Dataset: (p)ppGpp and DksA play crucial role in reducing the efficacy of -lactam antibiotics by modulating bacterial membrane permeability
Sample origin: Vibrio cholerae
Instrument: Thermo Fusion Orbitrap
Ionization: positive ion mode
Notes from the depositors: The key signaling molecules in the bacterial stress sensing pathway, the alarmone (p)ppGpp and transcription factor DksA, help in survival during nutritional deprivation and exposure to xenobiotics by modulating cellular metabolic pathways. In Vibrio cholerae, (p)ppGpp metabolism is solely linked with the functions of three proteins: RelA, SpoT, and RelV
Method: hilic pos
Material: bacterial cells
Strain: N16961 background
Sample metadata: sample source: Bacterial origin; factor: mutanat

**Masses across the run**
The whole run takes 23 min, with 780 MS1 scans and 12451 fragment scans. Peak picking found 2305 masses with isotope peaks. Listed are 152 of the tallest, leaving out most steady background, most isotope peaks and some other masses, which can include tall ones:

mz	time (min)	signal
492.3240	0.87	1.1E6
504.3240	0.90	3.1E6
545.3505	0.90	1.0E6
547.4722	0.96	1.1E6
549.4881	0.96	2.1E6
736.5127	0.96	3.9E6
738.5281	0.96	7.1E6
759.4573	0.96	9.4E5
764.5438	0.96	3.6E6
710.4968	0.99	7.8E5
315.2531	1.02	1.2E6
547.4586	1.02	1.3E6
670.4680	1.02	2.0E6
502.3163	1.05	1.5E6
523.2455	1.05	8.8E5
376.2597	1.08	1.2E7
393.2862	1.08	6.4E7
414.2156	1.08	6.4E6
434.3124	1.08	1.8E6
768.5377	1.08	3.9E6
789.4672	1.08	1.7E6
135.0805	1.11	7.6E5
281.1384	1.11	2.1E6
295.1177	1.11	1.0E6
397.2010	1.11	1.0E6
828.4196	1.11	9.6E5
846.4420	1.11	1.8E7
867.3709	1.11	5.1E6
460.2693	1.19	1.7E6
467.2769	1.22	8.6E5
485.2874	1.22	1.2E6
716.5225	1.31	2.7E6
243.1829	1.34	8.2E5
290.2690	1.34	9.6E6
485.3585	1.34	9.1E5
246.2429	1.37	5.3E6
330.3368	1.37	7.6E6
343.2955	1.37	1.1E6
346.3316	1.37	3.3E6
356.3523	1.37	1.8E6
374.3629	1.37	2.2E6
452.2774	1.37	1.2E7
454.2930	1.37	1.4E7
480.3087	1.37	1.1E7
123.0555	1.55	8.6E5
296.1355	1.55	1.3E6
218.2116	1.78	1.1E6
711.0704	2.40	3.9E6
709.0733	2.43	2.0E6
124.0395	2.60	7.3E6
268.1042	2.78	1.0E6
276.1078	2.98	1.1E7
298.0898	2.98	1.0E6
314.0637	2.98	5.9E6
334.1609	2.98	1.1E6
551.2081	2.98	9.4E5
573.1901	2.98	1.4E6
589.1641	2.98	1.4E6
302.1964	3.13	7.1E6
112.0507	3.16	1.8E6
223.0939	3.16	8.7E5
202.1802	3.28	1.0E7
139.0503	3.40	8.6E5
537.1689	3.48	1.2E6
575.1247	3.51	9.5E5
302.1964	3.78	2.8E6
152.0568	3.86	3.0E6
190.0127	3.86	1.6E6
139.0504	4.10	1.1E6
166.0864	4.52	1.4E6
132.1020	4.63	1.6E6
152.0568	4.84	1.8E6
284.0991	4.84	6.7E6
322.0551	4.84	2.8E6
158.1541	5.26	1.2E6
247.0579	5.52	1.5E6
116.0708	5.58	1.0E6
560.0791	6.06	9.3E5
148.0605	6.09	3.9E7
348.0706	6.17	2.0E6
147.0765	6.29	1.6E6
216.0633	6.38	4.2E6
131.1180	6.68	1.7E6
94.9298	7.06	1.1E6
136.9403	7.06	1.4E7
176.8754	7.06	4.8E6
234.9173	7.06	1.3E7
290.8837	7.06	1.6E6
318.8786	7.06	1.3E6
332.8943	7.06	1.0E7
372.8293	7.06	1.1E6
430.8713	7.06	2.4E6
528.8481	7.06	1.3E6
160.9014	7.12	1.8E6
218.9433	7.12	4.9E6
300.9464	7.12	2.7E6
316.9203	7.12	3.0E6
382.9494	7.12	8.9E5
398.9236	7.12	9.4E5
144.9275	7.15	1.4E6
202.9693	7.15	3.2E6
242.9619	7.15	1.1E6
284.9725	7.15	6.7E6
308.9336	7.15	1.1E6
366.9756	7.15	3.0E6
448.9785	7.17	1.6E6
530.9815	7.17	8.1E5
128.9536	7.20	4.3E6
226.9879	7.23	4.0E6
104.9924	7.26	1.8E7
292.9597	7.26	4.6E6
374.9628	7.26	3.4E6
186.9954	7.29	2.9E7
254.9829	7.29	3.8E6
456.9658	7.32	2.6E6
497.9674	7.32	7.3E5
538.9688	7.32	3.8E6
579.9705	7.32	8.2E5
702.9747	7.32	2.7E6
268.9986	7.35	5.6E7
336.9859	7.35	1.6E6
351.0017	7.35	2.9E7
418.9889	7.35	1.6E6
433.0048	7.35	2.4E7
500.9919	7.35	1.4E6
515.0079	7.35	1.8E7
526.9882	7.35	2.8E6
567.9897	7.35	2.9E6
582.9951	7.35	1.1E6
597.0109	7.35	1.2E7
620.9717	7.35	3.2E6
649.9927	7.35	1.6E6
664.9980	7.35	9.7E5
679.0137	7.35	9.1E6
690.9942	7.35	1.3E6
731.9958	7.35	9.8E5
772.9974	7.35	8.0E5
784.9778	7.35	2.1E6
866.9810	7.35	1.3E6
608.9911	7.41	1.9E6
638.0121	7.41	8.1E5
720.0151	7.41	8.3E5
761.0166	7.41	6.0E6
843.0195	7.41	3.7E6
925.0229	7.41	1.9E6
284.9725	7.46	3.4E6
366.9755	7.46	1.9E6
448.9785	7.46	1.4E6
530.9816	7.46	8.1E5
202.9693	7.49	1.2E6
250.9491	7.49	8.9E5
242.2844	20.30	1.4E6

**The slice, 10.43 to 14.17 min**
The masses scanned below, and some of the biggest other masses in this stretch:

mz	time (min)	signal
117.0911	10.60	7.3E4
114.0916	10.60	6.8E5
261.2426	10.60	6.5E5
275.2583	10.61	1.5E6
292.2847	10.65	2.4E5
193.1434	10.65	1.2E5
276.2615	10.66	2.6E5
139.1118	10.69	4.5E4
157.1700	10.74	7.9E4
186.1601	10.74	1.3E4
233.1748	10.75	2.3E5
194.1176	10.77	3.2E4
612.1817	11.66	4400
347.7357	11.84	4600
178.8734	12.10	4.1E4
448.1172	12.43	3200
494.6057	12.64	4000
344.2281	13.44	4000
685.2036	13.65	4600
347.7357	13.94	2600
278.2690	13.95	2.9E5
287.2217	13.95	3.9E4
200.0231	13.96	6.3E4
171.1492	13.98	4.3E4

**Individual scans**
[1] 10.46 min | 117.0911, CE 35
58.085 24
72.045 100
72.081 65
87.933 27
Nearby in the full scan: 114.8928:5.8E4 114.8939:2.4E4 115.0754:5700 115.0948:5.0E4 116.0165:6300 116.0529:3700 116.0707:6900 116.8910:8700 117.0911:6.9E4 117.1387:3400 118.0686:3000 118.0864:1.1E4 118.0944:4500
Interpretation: Likely formula C6H12O2 ([M+H]+, ion C6H13O2+). Much of the strong signal is not assigned to this ion.

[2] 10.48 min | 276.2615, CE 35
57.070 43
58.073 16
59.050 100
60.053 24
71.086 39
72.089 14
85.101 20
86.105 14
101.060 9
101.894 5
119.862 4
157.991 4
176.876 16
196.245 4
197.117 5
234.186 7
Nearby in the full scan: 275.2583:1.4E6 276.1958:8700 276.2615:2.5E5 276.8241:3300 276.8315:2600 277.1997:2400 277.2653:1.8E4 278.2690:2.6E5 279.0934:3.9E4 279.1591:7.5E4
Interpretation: Likely formula C16H34O3 ([M+H]+, ion C16H35O3+). The selected precursor is its M+1 isotope peak. (p = 0.92)

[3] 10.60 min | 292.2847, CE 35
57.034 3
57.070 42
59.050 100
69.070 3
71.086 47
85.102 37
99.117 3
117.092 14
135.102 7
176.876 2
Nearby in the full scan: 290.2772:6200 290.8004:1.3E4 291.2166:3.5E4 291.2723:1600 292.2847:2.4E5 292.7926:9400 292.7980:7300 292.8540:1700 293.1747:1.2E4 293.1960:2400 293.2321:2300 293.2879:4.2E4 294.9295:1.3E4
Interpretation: Likely formula C16H34O3 ([M+NH4]+, ion C16H38NO3+). (p = 0.95).
Peaks: m/z 57.070 C4H9+; m/z 59.050 C3H7O+; m/z 71.086 C5H11+; m/z 85.102 C6H13+; m/z 117.092 C6H13O2+; m/z 135.102 C6H15O3+

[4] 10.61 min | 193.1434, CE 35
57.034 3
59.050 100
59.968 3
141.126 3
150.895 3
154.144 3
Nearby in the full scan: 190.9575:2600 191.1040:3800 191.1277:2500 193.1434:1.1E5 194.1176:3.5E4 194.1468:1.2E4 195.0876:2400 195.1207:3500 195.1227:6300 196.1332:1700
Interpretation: Ion formula C9H21O4+; adduct and structure open. (p = 0.95).
Peaks: m/z 59.050 C3H7O+
Ranked candidates for C9H20O4 [M+H]+: 3-[3-(3-hydroxypropoxy)propoxy]propan-1-ol, OCCCOCCCOCCCO (14%); CC(CO)OCCCOCCCO (in silico) (5%); CCOCCC(OCC)OCCO (in silico) (4%); 2-[2-(1-hydroxypropan-2-yloxy)propoxy]propan-1-ol, CC(CO)OCC(C)OC(C)CO (3%); other (74%)

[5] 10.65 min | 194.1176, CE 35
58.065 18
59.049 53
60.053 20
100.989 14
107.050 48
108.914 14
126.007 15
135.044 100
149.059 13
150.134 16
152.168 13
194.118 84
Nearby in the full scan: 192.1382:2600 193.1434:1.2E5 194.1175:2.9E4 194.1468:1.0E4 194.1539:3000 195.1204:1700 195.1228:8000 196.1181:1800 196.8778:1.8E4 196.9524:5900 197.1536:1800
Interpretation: Ion formula C11H16NO2+; adduct and structure open. (p = 1.00).
Peaks: m/z 58.065 C3H8N+; m/z 59.049 C3H7O+; m/z 107.050 C7H7O+ loss of C4H9NO; m/z 135.044 C8H7O2+ loss of C3H9N; m/z 194.118 C11H16NO2+ (precursor)
Ranked candidates for C11H16NO2 [M]+: (4-carboxyphenyl)methyl-trimethylazanium, C[N+](C)(C)Cc1ccc(C(=O)O)cc1 (33%); other (67%)

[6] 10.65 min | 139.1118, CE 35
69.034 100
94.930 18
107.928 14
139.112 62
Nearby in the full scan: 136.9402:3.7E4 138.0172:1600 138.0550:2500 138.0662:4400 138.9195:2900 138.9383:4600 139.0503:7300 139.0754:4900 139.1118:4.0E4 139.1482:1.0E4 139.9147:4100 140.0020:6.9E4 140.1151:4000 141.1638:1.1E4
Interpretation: Ion formula C9H15O+; adduct and structure open. (p = 1.00).
Peaks: m/z 69.034 C4H5O+ loss of C5H10; m/z 139.112 C9H15O+ (precursor)
Ranked candidates for C9H14O [M+H]+: Isophorone, CC1=CC(=O)CC(C)(C)C1 (37%); other (63%)

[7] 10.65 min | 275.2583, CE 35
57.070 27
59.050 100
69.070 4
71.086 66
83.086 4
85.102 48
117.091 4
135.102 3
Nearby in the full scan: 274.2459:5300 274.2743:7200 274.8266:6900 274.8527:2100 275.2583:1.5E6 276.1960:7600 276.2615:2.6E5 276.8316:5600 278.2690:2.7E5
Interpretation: Likely formula C16H34O3 ([M+H]+, ion C16H35O3+). (p = 0.99).
Peaks: m/z 57.070 C4H9+; m/z 59.050 C3H7O+; m/z 69.070 C5H9+; m/z 71.086 C5H11+; m/z 85.102 C6H13+
Ranked candidates for C16H34O3 [M+H]+: 1-(1-decoxypropan-2-yloxy)propan-2-ol, CCCCCCCCCCOCC(C)OCC(C)O (11%); CC(C)CCCC(C)CCOCC(C)OCC(C)O (in silico) (8%); other (81%)

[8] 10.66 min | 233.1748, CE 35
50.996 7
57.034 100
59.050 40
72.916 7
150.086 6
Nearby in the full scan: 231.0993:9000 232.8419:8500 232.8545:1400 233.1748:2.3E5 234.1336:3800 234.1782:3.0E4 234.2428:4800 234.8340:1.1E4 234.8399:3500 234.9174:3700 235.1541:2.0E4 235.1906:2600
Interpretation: Ion formula C12H25O4+; adduct and structure open. (p = 0.98).
Peaks: m/z 57.034 C3H5O+; m/z 59.050 C3H7O+

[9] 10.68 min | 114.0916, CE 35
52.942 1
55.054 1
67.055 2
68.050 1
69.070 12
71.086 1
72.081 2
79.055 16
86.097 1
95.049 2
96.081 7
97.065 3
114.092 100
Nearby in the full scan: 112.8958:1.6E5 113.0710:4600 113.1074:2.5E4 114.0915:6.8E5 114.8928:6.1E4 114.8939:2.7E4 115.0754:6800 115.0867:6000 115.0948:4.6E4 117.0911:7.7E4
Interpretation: Ion formula C6H12NO+; adduct and structure open. (p = 1.00).
Peaks: m/z 55.054 C4H7+ loss of C2H5NO; m/z 67.055 C5H7+ loss of CH5NO; m/z 68.050 C4H6N+ loss of C2H6O; m/z 69.070 C5H9+ loss of CH3NO; m/z 71.086 C5H11+ loss of HNCO; m/z 72.081 C4H10N+ loss of C2H2O; m/z 79.055 C6H7+ loss of H2O + NH3; m/z 86.097 C5H12N+ loss of CO; m/z 96.081 C6H10N+ loss of H2O; m/z 97.065 C6H9O+ loss of NH3; m/z 114.092 C6H12NO+ (precursor)

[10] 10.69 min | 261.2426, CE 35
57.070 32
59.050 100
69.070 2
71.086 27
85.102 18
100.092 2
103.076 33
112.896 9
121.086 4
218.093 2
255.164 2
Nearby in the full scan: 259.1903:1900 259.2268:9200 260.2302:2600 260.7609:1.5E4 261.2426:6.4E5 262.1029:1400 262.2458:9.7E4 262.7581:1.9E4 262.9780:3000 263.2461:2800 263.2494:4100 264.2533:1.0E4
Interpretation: Likely formula C15H32O3 ([M+H]+, ion C15H33O3+). (p = 0.97). Class: Organooxygen compounds.
Peaks: m/z 57.070 C4H9+; m/z 59.050 C3H7O+; m/z 71.086 C5H11+; m/z 85.102 C6H13+; m/z 103.076 C5H11O2+; m/z 121.086 C5H13O3+
Ranked candidates for C15H32O3 [M+H]+: 1-[2-(2-methoxyethoxy)ethoxy]decane, CCCCCCCCCCOCCOCCOC (45%); other (55%)

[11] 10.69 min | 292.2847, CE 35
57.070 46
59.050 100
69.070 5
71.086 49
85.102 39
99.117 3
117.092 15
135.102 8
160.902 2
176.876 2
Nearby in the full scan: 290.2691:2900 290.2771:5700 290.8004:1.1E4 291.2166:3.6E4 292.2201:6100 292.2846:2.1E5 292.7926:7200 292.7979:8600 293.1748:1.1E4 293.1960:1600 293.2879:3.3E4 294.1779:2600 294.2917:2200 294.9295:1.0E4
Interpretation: Likely formula C16H34O3 ([M+NH4]+, ion C16H38NO3+). (p = 0.95).
Peaks: m/z 57.070 C4H9+; m/z 59.050 C3H7O+; m/z 69.070 C5H9+; m/z 71.086 C5H11+; m/z 85.102 C6H13+; m/z 117.092 C6H13O2+; m/z 135.102 C6H15O3+

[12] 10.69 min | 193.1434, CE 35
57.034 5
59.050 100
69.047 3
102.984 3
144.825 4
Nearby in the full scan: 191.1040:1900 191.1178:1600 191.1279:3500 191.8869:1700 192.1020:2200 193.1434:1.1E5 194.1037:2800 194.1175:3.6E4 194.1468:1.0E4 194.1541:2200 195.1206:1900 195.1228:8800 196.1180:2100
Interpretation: Ion formula C9H21O4+; adduct and structure open. (p = 0.98).
Peaks: m/z 57.034 C3H5O+; m/z 59.050 C3H7O+

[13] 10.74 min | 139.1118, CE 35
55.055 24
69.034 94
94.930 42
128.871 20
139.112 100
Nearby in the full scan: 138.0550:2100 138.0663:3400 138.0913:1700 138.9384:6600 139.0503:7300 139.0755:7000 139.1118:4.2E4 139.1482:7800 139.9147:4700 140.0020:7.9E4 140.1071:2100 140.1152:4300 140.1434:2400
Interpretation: Ion formula C9H15O+; adduct and structure open. (p = 0.99).
Peaks: m/z 55.055 C4H7+ loss of C5H8O; m/z 69.034 C4H5O+ loss of C5H10; m/z 139.112 C9H15O+ (precursor)
Ranked candidates for C9H14O [M+H]+: Nona-2,5-dien-4-one, CC=CC(=O)C=CCCC (10%); cyclopropyl-(1-ethylcyclopropyl)methanone, CCC1(C(=O)C2CC2)CC1 (4%); 1-(2,2-dimethylcyclopropyl)-2-methylprop-2-en-1-one, C=C(C)C(=O)C1CC1(C)C (3%); other (83%)

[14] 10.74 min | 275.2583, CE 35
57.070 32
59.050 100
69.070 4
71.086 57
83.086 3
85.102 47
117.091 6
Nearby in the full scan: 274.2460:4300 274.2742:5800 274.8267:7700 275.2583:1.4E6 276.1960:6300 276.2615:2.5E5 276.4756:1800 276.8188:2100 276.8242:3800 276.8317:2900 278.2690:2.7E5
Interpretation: Likely formula C16H34O3 ([M+H]+, ion C16H35O3+). (p = 0.99).
Peaks: m/z 57.070 C4H9+; m/z 59.050 C3H7O+; m/z 69.070 C5H9+; m/z 71.086 C5H11+; m/z 85.102 C6H13+; m/z 117.091 C6H13O2+
Ranked candidates for C16H34O3 [M+H]+: 1-(1-decoxypropan-2-yloxy)propan-2-ol, CCCCCCCCCCOCC(C)OCC(C)O (11%); CC(C)CCCC(C)CCOCC(C)OCC(C)O (in silico) (8%); other (81%)

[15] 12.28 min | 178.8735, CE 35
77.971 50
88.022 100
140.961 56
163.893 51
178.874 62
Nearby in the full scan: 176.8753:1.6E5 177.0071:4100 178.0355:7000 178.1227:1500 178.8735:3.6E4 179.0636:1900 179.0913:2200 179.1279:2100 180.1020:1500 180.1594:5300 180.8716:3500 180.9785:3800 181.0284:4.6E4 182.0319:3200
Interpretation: Reads as inorganic or metal-containing ion. (p = 0.65)

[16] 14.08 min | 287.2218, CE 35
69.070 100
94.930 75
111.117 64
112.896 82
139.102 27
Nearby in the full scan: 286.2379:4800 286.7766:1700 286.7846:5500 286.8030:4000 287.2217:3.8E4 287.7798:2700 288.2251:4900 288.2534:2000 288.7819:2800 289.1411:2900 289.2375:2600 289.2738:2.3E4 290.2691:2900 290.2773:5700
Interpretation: Likely 2,2,4-Trimethyl-1,3-pentadienol diisobutyrate, CC(C)C(=O)OCC(C)(C)C(OC(=O)C(C)C)C(C)C (C16H30O4, [M+H]+).

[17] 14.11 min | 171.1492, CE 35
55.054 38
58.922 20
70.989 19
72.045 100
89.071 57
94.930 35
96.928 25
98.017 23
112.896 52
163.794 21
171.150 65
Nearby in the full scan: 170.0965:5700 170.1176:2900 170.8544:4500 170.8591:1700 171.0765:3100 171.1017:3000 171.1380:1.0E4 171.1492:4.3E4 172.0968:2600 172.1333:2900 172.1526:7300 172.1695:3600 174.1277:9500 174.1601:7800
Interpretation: Likely formula C9H18N2O ([M+H]+, ion C9H19N2O+). A better scan would help confirm this. (p = 0.89).
Peaks: m/z 55.054 C4H7+; m/z 72.045 C3H6NO+ loss of C6H13N; m/z 89.071 C3H9N2O+ loss of C6H10; m/z 171.150 C9H19N2O+ (precursor)
Ranked candidates for C9H18N2O [M+H]+: 3-Cyclohexyl-1,1-dimethylurea, CN(C)C(=O)NC1CCCCC1 (35%); other (65%)

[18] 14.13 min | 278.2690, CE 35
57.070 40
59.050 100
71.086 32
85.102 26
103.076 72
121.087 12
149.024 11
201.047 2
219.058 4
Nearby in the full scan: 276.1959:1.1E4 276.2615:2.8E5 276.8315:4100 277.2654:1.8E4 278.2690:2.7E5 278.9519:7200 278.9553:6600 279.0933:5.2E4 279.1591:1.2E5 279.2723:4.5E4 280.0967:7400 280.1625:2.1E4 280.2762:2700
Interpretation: [M+NH4]+ of C15H32O3; a weak lead is 1-[2-(2-methoxyethoxy)ethoxy]decane, CCCCCCCCCCOCCOCCOC or something close to it. (p = 0.52).
Peaks: m/z 57.070 C4H9+; m/z 59.050 C3H7O+; m/z 71.086 C5H11+; m/z 85.102 C6H13+; m/z 103.076 C5H11O2+; m/z 121.087 C5H13O3+

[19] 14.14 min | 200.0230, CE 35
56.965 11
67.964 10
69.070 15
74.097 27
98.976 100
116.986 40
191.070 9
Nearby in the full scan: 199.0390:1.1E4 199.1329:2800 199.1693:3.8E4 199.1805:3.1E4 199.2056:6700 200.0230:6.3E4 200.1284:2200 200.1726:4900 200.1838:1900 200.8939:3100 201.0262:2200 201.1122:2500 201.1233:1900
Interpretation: Reads as inorganic or metal-containing ion. (p = 0.80)

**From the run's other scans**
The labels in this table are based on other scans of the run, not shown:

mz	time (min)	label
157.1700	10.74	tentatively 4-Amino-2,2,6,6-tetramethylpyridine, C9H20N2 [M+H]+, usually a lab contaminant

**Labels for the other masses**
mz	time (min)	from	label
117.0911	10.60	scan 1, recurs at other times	probably C6H12O2 [M+H]+ (the spectrum may be mixed) (perhaps background, or a peak's tail)
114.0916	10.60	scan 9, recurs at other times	C6H12NO+ (perhaps background, or a peak's tail)
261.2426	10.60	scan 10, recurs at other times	probably C15H32O3 [M+H]+ (perhaps background, or a peak's tail)
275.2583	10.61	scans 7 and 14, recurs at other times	probably C16H34O3 [M+H]+ (perhaps background, or a peak's tail)
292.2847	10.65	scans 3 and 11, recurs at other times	probably C16H34O3 [M+NH4]+ (perhaps background, or a peak's tail)
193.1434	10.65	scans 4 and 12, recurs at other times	C9H21O4+ (perhaps background, or a peak's tail)
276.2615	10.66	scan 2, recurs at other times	perhaps an isotope peak of C16H35O3+ (perhaps background, or a peak's tail)
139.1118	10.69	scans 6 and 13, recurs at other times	C9H15O+ (perhaps background, or a peak's tail)
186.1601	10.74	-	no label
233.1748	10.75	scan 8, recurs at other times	C12H25O4+ (perhaps background, or a peak's tail)
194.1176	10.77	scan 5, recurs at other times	C11H16NO2+ (perhaps background, or a peak's tail)
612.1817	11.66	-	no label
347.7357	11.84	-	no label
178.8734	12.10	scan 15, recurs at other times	probably an inorganic or metal-containing ion (perhaps background, or a peak's tail)
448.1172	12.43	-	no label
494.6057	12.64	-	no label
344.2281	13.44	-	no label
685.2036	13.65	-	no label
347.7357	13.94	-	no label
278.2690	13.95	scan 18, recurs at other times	tentatively 1-[2-(2-methoxyethoxy)ethoxy]decane or an isomer, C15H32O3 [M+NH4]+, usually a lab contaminant (perhaps background, or a peak's tail)
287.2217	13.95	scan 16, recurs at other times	likely 2,2,4-Trimethyl-1,3-pentadienol diisobutyrate, C16H30O4 [M+H]+, usually a lab contaminant (perhaps background, or a peak's tail)
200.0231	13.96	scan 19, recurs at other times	probably an inorganic or metal-containing ion (perhaps background, or a peak's tail)
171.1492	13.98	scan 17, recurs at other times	probably C9H18N2O [M+H]+ (perhaps background, or a peak's tail)